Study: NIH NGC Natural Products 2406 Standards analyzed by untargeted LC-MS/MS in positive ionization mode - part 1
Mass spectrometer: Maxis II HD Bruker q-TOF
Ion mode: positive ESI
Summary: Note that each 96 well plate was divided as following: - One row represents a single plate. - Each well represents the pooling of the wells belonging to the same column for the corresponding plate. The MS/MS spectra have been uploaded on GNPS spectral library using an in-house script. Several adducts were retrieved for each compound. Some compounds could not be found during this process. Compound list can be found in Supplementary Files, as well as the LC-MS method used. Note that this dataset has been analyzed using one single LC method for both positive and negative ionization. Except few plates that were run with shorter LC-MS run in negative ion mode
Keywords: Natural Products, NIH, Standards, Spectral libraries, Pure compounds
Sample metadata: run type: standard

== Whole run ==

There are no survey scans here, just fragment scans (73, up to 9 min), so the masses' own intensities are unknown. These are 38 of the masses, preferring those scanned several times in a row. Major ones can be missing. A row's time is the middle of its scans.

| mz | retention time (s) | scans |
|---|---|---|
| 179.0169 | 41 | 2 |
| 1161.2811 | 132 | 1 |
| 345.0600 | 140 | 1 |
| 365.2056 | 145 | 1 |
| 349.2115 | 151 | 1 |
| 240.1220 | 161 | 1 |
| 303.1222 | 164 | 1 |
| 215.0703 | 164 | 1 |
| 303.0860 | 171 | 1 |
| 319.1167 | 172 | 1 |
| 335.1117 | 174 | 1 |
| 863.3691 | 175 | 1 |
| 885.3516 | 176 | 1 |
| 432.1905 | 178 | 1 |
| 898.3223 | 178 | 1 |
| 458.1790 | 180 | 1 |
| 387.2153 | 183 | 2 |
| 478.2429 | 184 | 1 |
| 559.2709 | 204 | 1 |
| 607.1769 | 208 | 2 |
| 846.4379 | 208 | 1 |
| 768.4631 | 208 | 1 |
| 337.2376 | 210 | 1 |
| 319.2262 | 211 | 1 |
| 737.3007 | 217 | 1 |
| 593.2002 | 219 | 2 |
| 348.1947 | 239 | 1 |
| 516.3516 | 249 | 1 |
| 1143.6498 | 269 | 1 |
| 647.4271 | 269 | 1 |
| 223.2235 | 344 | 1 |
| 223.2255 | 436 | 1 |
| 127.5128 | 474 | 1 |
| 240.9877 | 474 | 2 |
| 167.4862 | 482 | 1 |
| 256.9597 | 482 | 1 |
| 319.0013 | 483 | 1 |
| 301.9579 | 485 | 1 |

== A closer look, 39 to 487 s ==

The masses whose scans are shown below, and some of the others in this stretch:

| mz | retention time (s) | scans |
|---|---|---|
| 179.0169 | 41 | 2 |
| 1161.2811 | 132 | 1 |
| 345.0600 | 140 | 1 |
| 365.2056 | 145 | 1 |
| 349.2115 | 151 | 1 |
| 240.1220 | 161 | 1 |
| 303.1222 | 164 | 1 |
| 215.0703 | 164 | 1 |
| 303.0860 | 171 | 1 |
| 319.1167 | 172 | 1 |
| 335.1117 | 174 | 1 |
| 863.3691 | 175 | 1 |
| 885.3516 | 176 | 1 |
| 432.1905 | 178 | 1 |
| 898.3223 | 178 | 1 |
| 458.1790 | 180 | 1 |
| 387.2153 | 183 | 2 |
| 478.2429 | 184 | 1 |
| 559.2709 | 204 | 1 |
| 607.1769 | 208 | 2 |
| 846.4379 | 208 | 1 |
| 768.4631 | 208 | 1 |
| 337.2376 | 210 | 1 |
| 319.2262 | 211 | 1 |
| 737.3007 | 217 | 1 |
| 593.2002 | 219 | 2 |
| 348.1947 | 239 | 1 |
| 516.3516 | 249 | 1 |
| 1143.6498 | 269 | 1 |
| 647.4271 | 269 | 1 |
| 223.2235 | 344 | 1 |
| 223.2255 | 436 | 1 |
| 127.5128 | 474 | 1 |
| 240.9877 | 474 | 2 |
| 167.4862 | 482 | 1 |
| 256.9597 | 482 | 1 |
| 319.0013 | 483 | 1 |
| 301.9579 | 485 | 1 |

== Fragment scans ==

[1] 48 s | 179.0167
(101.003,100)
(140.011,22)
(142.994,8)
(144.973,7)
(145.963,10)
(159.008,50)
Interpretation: Best ion formula, uncertain: C4H12NaO2S2+. This scan alone may not settle the call.
Peaks: 101.003 C2H6NaOS+ loss of C2H6OS

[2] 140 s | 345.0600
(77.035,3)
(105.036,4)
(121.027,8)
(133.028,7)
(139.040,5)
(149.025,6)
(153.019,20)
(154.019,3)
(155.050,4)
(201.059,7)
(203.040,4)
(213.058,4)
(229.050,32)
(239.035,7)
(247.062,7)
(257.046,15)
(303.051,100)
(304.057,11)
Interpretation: Ion C17H13O8+, likely [M+H]+ of C17H12O8; structure open.
Peaks: 303.051 C15H11O7+ loss of C2H2O; 257.046 C14H9O5+ loss of C3H4O3; 247.062 C13H11O5+ loss of C4H2O3; 229.050 C13H9O4+; 155.050 C11H7O+; 153.019 C7H5O4+; 149.025 C8H5O3+; 139.040 C7H7O3+; 133.028 C8H5O2+; 121.027 C7H5O2+
Possible structures for C17H12O8 [M+H]+ (probability): luteolin acetate, CC(=O)Oc1c(-c2ccc(O)c(O)c2)oc2cc(O)cc(O)c2c1=O: 22%; CC(=O)Oc1ccc(-c2oc3cc(O)cc(O)c3c(=O)c2O)cc1O: 14%; CC(=O)Oc1cc(-c2oc3cc(O)cc(O)c3c(=O)c2O)ccc1O: 10%; CC(=O)Oc1c(-c2ccc(O)cc2O)oc2cc(O)cc(O)c2c1=O: 7%; something else: 47%

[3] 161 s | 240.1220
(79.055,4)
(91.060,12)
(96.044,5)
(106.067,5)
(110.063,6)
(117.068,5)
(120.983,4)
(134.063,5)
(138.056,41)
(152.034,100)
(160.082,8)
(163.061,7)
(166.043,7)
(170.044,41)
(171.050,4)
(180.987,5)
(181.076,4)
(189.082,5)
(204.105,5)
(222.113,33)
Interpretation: Ion C12H18NO4+, likely [M+H]+ of C12H17NO4; structure open.
Peaks: 222.113 C12H16NO3+ loss of H2O; 170.044 C7H8NO4+ loss of C5H10; 152.034 C7H6NO3+ loss of C5H12O; 138.056 C7H8NO2+; 106.067 C7H8N+; 96.044 C5H6NO+; 79.055 C6H7+

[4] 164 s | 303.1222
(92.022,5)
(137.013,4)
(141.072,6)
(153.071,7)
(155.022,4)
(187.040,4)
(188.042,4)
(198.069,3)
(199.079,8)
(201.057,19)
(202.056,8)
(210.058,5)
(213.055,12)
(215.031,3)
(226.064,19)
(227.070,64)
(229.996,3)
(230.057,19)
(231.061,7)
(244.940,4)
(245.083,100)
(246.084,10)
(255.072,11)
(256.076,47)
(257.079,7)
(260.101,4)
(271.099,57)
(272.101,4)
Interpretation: Best ion formula, uncertain: C17H19O5+.
Peaks: 271.099 C16H15O4+ loss of CH4O; 245.083 C14H13O4+ loss of C3H6O; 227.070 C14H11O3+ loss of C3H8O2; 213.055 C13H9O3+ loss of C4H10O2; 187.040 C11H7O3+; 153.071 C12H9+

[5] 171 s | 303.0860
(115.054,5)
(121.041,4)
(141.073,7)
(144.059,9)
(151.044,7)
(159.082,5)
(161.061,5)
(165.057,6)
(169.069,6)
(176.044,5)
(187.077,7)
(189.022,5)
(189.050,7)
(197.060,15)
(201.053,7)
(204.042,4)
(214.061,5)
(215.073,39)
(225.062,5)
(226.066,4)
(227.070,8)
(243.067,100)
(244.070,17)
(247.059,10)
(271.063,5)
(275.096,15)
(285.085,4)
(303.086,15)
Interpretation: Ion C16H15O6+, likely [M+H]+ of C16H14O6; structure open.
Peaks: 303.086 C16H15O6+ precursor; 271.063 C15H11O5+ loss of CH4O; 247.059 C13H11O5+ loss of C3H4O; 243.067 C14H11O4+ loss of C2H4O2; 227.070 C14H11O3+ loss of C2H4O3; 201.053 C12H9O3+; 197.060 C13H9O2+; 187.077 C12H11O2+; 161.061 C10H9O2+; 159.082 C11H11O+; 115.054 C9H7+
Possible structures for C16H14O6 [M+H]+ (probability): 3,4-dihydrofusidienol A, COC(=O)C1=CCCOc2oc3cc(C)cc(O)c3c(=O)c21: 14%; Nidulalin A, COC(=O)C12Oc3cc(C)cc(O)c3C(=O)C1=CC=CC2O: 4%; something else: 82%

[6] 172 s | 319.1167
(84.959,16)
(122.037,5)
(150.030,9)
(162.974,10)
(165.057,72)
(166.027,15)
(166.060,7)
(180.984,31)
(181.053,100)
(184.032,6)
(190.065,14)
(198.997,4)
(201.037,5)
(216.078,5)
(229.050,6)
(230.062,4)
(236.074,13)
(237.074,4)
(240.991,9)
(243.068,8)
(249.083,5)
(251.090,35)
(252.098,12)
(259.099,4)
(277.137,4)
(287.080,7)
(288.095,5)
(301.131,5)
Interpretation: The ion is C17H19O6+. Some main peaks are unassigned, so the spectrum may be mixed.

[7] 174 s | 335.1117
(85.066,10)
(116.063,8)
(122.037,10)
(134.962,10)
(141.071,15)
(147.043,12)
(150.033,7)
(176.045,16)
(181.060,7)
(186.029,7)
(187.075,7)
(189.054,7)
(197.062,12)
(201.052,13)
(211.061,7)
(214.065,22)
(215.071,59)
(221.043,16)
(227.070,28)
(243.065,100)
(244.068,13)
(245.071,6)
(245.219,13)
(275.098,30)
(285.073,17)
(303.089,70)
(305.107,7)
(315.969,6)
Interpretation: Best ion formula, uncertain: C17H19O7+.
Peaks: 303.089 C16H15O6+ loss of CH4O; 285.073 C16H13O5+; 243.065 C14H11O4+ loss of C3H8O3; 227.070 C14H11O3+; 221.043 C11H9O5+; 215.071 C13H11O3+; 211.061 C10H11O5+; 197.062 C13H9O2+; 189.054 C11H9O3+; 187.075 C12H11O2+; 147.043 C9H7O2+; 141.071 C11H9+; 85.066 C5H9O+

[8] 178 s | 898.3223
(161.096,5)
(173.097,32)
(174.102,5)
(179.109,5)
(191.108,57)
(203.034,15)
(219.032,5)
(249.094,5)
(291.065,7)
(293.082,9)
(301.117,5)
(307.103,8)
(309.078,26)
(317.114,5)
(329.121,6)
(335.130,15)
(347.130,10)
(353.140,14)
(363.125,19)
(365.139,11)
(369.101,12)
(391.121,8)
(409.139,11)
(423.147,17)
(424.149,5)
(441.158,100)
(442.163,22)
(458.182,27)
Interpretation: Tentatively Butyrolactone III, COC(=O)C1(Cc2ccc(O)c(CC3OC3(C)C)c2)OC(=O)C(O)=C1c1ccc(O)cc1 (C24H24O8, [2M+NH4]+). Another ion of the same compound would help confirm this.
Peaks: 365.139 C22H21O5+; 353.140 C21H21O5+; 335.130 C21H19O4+; 317.114 C21H17O3+; 307.103 C12H19O9+; 293.082 C18H13O4+; 291.065 C18H11O4+; 249.094 C17H13O2+; 203.034 C11H7O4+; 191.108 C12H15O2+; 179.109 C11H15O2+; 173.097 C12H13O+; 161.096 C11H13O+

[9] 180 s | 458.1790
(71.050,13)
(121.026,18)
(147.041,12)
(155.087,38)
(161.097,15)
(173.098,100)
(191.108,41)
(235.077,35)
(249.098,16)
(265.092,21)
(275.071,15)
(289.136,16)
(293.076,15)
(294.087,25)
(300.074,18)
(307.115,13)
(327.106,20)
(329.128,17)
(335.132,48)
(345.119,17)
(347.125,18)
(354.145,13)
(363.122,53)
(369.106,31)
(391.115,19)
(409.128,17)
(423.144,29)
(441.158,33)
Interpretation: Elutes with scan 8, and the two masses fit one molecule, C24H24O8, as [2M+NH4]+ there and [M+NH4]+ here. Tentatively Butyrolactone III, COC(=O)C1(Cc2ccc(O)c(CC3OC3(C)C)c2)OC(=O)C(O)=C1c1ccc(O)cc1 (C24H24O8, [M+NH4]+).
Peaks: 441.158 C24H25O8+ loss of NH3; 423.144 C24H23O7+ loss of H2O + NH3; 409.128 C23H21O7+; 391.115 C23H19O6+; 363.122 C22H19O5+; 347.125 C22H19O4+; 335.132 C21H19O4+; 327.106 C15H19O8+; 300.074 C12H14NO8+; 265.092 C10H17O8+; 249.098 C10H17O7+; 235.077 C16H11O2+; 191.108 C12H15O2+; 173.098 C12H13O+; 161.097 C11H13O+; 155.087 C12H11+; 71.050 C4H7O+
Possible structures for C24H24O8 [M+NH4]+ (probability): Butyrolactone III, COC(=O)C1(Cc2ccc(O)c(CC3OC3(C)C)c2)OC(=O)C(O)=C1c1ccc(O)cc1: 70%; Butyrolactone V, COC(=O)C1(Cc2ccc3c(c2)CC(O)C(C)(C)O3)OC(=O)C(O)=C1c1ccc(O)cc1: 6%; 8''-hydroxy-9''-en-butyrolactone I, C=C(C)C(O)Cc1cc(CC2(C(=O)OC)OC(=O)C(O)=C2c2ccc(O)cc2)ccc1O: 4%; something else: 20%

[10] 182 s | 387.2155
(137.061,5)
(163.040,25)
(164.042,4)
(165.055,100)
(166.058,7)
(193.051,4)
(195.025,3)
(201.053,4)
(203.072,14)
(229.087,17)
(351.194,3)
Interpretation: The ion is C23H31O5+.
Peaks: 229.087 C14H13O3+; 203.072 C12H11O3+; 201.053 C12H9O3+; 165.055 C9H9O3+; 163.040 C9H7O3+; 137.061 C8H9O2+

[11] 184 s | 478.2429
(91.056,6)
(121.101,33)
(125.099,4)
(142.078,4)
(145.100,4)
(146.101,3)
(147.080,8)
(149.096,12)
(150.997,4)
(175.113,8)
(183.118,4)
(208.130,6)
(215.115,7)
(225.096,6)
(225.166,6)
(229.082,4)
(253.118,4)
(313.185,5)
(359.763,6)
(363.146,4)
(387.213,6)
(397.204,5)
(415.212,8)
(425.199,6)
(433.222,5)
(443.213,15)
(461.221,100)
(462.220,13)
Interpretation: Best ion formula, uncertain: C25H36NO8+.
Peaks: 461.221 C25H33O8+ loss of NH3; 433.222 C24H33O7+ loss of CH3NO; 425.199 C25H29O6+ loss of 2 H2O + NH3; 415.212 C24H31O6+ loss of CH5NO2; 397.204 C24H29O5+; 387.213 C23H31O5+ loss of C2H5NO3; 313.185 C13H29O8+; 225.166 C17H21+; 225.096 C8H17O7+; 183.118 C14H15+; 175.113 C12H15O+; 149.096 C10H13O+; 147.080 C10H11O+; 145.100 C11H13+; 121.101 C9H13+; 91.056 C7H7+

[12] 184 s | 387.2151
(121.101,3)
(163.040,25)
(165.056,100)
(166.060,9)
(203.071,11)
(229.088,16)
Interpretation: The ion is C23H31O5+.
Peaks: 229.088 C14H13O3+; 203.071 C12H11O3+; 165.056 C9H9O3+; 163.040 C9H7O3+

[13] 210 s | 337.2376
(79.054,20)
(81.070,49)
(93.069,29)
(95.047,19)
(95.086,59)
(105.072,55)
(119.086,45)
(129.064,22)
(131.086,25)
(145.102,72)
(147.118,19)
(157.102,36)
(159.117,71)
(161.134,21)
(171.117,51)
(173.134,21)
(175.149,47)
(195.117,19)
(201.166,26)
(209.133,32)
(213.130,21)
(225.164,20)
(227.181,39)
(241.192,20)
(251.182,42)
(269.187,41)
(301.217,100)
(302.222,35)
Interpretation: Ion C20H33O4+, likely [M+H]+ of C20H32O4; structure open.
Peaks: 301.217 C20H29O2+ loss of 2 H2O; 251.182 C19H23+; 241.192 C18H25+; 227.181 C17H23+; 225.164 C17H21+; 175.149 C13H19+; 173.134 C13H17+; 171.117 C13H15+; 161.134 C12H17+; 159.117 C12H15+; 157.102 C12H13+; 147.118 C11H15+; 145.102 C11H13+; 131.086 C10H11+; 119.086 C9H11+; 95.086 C7H11+; 95.047 C6H7O+; 93.069 C7H9+; 81.070 C6H9+; 79.054 C6H7+
Possible structures for C20H32O4 [M+H]+ (probability): COC(=O)CC(O)CC(O)CCC1C(C)C=CC2=CC(C)CCC21: 18%; COC(=CC(=O)O)CC(O)CCC1C(C)C=CC2CC(C)CCC21 (in silico): 3%; something else: 79%

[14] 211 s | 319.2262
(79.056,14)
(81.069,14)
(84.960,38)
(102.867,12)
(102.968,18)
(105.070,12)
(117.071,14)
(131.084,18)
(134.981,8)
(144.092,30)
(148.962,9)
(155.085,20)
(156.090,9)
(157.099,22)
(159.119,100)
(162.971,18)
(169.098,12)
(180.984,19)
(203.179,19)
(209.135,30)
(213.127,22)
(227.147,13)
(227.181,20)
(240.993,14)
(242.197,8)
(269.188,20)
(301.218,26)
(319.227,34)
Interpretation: Comes out with scan 13, and together they fit one molecule, C20H32O4, as [M+H]+ there and [M+H-H2O]+ here. That would make the ion C20H31O3+.

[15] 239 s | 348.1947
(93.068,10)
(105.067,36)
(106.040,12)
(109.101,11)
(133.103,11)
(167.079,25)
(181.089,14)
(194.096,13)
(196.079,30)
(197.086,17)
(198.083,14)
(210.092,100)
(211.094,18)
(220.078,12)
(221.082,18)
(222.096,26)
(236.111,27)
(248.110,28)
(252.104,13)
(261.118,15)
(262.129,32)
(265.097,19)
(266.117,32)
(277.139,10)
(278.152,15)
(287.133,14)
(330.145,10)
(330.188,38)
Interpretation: Best ion formula, uncertain: C23H26NO2+.
Peaks: 330.188 C23H24NO+ loss of H2O; 278.152 C19H20NO+ loss of C4H6O; 266.117 C17H16NO2+ loss of C6H10; 252.104 C16H14NO2+ loss of C7H12; 248.110 C17H14NO+; 220.078 C15H10NO+; 210.092 C14H12NO+; 194.096 C14H12N+; 109.101 C8H13+
Possible structures for C23H25NO2 [M+H]+ (probability): C=C(C)C(O)CCC1(C)C=Cc2c(c(C)cc3c2[nH]c2ccccc23)O1: 22%; C=C(C)C(O)CCC1(C)C=Cc2c(ccc3c2[nH]c2ccc(C)cc23)O1: 9%; Cc1cc2c([nH]c3ccccc32)c2c1OC(C)(CCC(=O)C(C)C)C=C2: 5%; something else: 64%

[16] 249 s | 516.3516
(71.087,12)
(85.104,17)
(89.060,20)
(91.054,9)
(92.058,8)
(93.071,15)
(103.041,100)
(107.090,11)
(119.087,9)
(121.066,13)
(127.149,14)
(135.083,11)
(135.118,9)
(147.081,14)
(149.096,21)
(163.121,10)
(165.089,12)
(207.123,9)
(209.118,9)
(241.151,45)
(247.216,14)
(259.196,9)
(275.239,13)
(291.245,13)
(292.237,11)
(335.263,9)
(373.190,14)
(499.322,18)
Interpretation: Best ion formula, uncertain: C27H50NO8+.
Peaks: 499.322 C27H47O8+ loss of NH3; 373.190 C18H29O8+; 275.239 C19H31O+; 209.118 C12H17O3+; 207.123 C9H19O5+; 149.096 C10H13O+; 147.081 C10H11O+; 135.118 C10H15+; 127.149 C9H19+; 121.066 C8H9O+; 119.087 C9H11+; 103.041 C4H7O3+; 93.071 C7H9+; 91.054 C7H7+; 71.087 C5H11+
Possible structures for C27H46O8 [M+NH4]+ (probability): CCC(C)CCC(CC)c1ccc(OCCOCCOCCOCCOCCOCC(=O)O)cc1: 14%; CCCCCCCCCc1ccc(OCCOCCOCCOCCOCCOCC(=O)O)cc1: 3%; something else: 83%

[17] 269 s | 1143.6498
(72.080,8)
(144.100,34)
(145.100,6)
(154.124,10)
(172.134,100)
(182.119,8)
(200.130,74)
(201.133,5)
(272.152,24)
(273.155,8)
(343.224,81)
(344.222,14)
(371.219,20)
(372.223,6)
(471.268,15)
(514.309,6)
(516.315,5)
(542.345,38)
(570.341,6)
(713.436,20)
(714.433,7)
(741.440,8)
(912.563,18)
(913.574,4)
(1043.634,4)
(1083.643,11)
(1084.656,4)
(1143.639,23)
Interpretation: Best ion formula, uncertain: C55H95N6O19+.
Peaks: 1083.643 C53H91N6O17+ loss of C2H4O2; 182.119 C10H16NO2+; 172.134 C9H18NO2+; 154.124 C9H16NO+; 72.080 C4H10N+

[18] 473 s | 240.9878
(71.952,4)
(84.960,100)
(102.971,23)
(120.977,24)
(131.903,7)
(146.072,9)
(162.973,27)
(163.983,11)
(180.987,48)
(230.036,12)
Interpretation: Reads as inorganic or metal-containing ion.

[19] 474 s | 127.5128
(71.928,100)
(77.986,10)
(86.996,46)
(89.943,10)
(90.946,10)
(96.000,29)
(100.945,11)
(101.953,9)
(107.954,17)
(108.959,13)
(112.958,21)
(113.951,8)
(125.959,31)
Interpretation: Reads as inorganic or metal-containing ion.

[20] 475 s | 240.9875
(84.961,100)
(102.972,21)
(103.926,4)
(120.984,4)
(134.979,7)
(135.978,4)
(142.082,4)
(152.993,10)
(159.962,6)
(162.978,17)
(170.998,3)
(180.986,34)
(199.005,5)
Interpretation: Reads as inorganic or metal-containing ion.

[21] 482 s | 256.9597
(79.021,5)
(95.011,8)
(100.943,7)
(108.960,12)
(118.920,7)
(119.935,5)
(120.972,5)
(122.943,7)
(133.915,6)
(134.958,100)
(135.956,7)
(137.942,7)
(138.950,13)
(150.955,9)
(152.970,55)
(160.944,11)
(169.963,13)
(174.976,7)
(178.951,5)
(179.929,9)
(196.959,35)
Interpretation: Reads as inorganic or metal-containing ion. This scan alone may not settle the call.

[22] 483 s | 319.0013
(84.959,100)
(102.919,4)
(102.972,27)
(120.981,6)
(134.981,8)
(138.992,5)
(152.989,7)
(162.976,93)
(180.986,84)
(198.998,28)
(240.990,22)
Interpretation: Reads as inorganic or metal-containing ion.

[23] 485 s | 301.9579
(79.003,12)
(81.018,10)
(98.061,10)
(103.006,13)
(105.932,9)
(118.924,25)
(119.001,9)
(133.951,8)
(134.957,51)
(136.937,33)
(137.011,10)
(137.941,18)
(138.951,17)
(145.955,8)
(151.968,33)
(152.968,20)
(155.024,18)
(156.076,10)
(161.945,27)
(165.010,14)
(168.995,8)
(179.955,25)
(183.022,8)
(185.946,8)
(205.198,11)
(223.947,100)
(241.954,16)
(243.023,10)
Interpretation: Reads as inorganic or metal-containing ion. This scan alone may not settle the call.

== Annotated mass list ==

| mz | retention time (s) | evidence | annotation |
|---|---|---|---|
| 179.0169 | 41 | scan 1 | tentatively C4H12NaO2S2+ |
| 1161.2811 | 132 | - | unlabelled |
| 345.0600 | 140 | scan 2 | probably C17H12O8 [M+H]+ |
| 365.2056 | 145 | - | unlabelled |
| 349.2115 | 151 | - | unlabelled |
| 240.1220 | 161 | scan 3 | probably C12H17NO4 [M+H]+ |
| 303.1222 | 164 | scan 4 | tentatively C17H19O5+ |
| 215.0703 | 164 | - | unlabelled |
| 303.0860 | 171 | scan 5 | probably C16H14O6 [M+H]+ |
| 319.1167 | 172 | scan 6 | probably C17H19O6+ (the spectrum may be mixed) |
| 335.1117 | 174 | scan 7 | tentatively C17H19O7+ |
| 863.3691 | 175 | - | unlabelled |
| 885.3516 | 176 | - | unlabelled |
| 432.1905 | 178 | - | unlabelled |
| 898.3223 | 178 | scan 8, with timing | probably [2M+NH4]+ of the molecule that gives 458.1790 (tentatively Butyrolactone III) |
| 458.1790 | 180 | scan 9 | tentatively Butyrolactone III, C24H24O8 [M+NH4]+ |
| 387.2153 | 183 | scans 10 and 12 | C23H31O5+ |
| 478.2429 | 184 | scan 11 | tentatively C25H36NO8+ |
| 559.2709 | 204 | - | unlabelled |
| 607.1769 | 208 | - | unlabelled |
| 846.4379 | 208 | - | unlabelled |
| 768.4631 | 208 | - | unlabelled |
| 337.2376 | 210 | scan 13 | probably C20H32O4 [M+H]+ |
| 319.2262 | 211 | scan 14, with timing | probably [M+H-H2O]+ of the molecule that gives 337.2376 (C20H32O4) |
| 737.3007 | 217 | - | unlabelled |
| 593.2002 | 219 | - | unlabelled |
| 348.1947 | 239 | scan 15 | tentatively C23H26NO2+ |
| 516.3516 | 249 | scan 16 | tentatively C27H50NO8+ |
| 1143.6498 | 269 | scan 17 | tentatively C55H95N6O19+ |
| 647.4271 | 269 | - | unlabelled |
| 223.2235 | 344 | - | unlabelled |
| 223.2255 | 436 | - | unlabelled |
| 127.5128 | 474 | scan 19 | probably an inorganic or metal-containing ion |
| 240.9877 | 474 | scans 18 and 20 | probably an inorganic or metal-containing ion |
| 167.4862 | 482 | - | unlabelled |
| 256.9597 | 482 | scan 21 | probably an inorganic or metal-containing ion |
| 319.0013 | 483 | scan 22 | probably an inorganic or metal-containing ion |
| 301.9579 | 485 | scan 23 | probably an inorganic or metal-containing ion |

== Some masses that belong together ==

- At 180 s, 2 masses probably come from one molecule, tentatively Butyrolactone III (C24H24O8): 458.1790 [M+NH4]+ and 898.3223 [2M+NH4]+.
- At 210 s, 2 masses probably come from one molecule, C20H32O4: 337.2376 [M+H]+ and 319.2262 [M+H-H2O]+.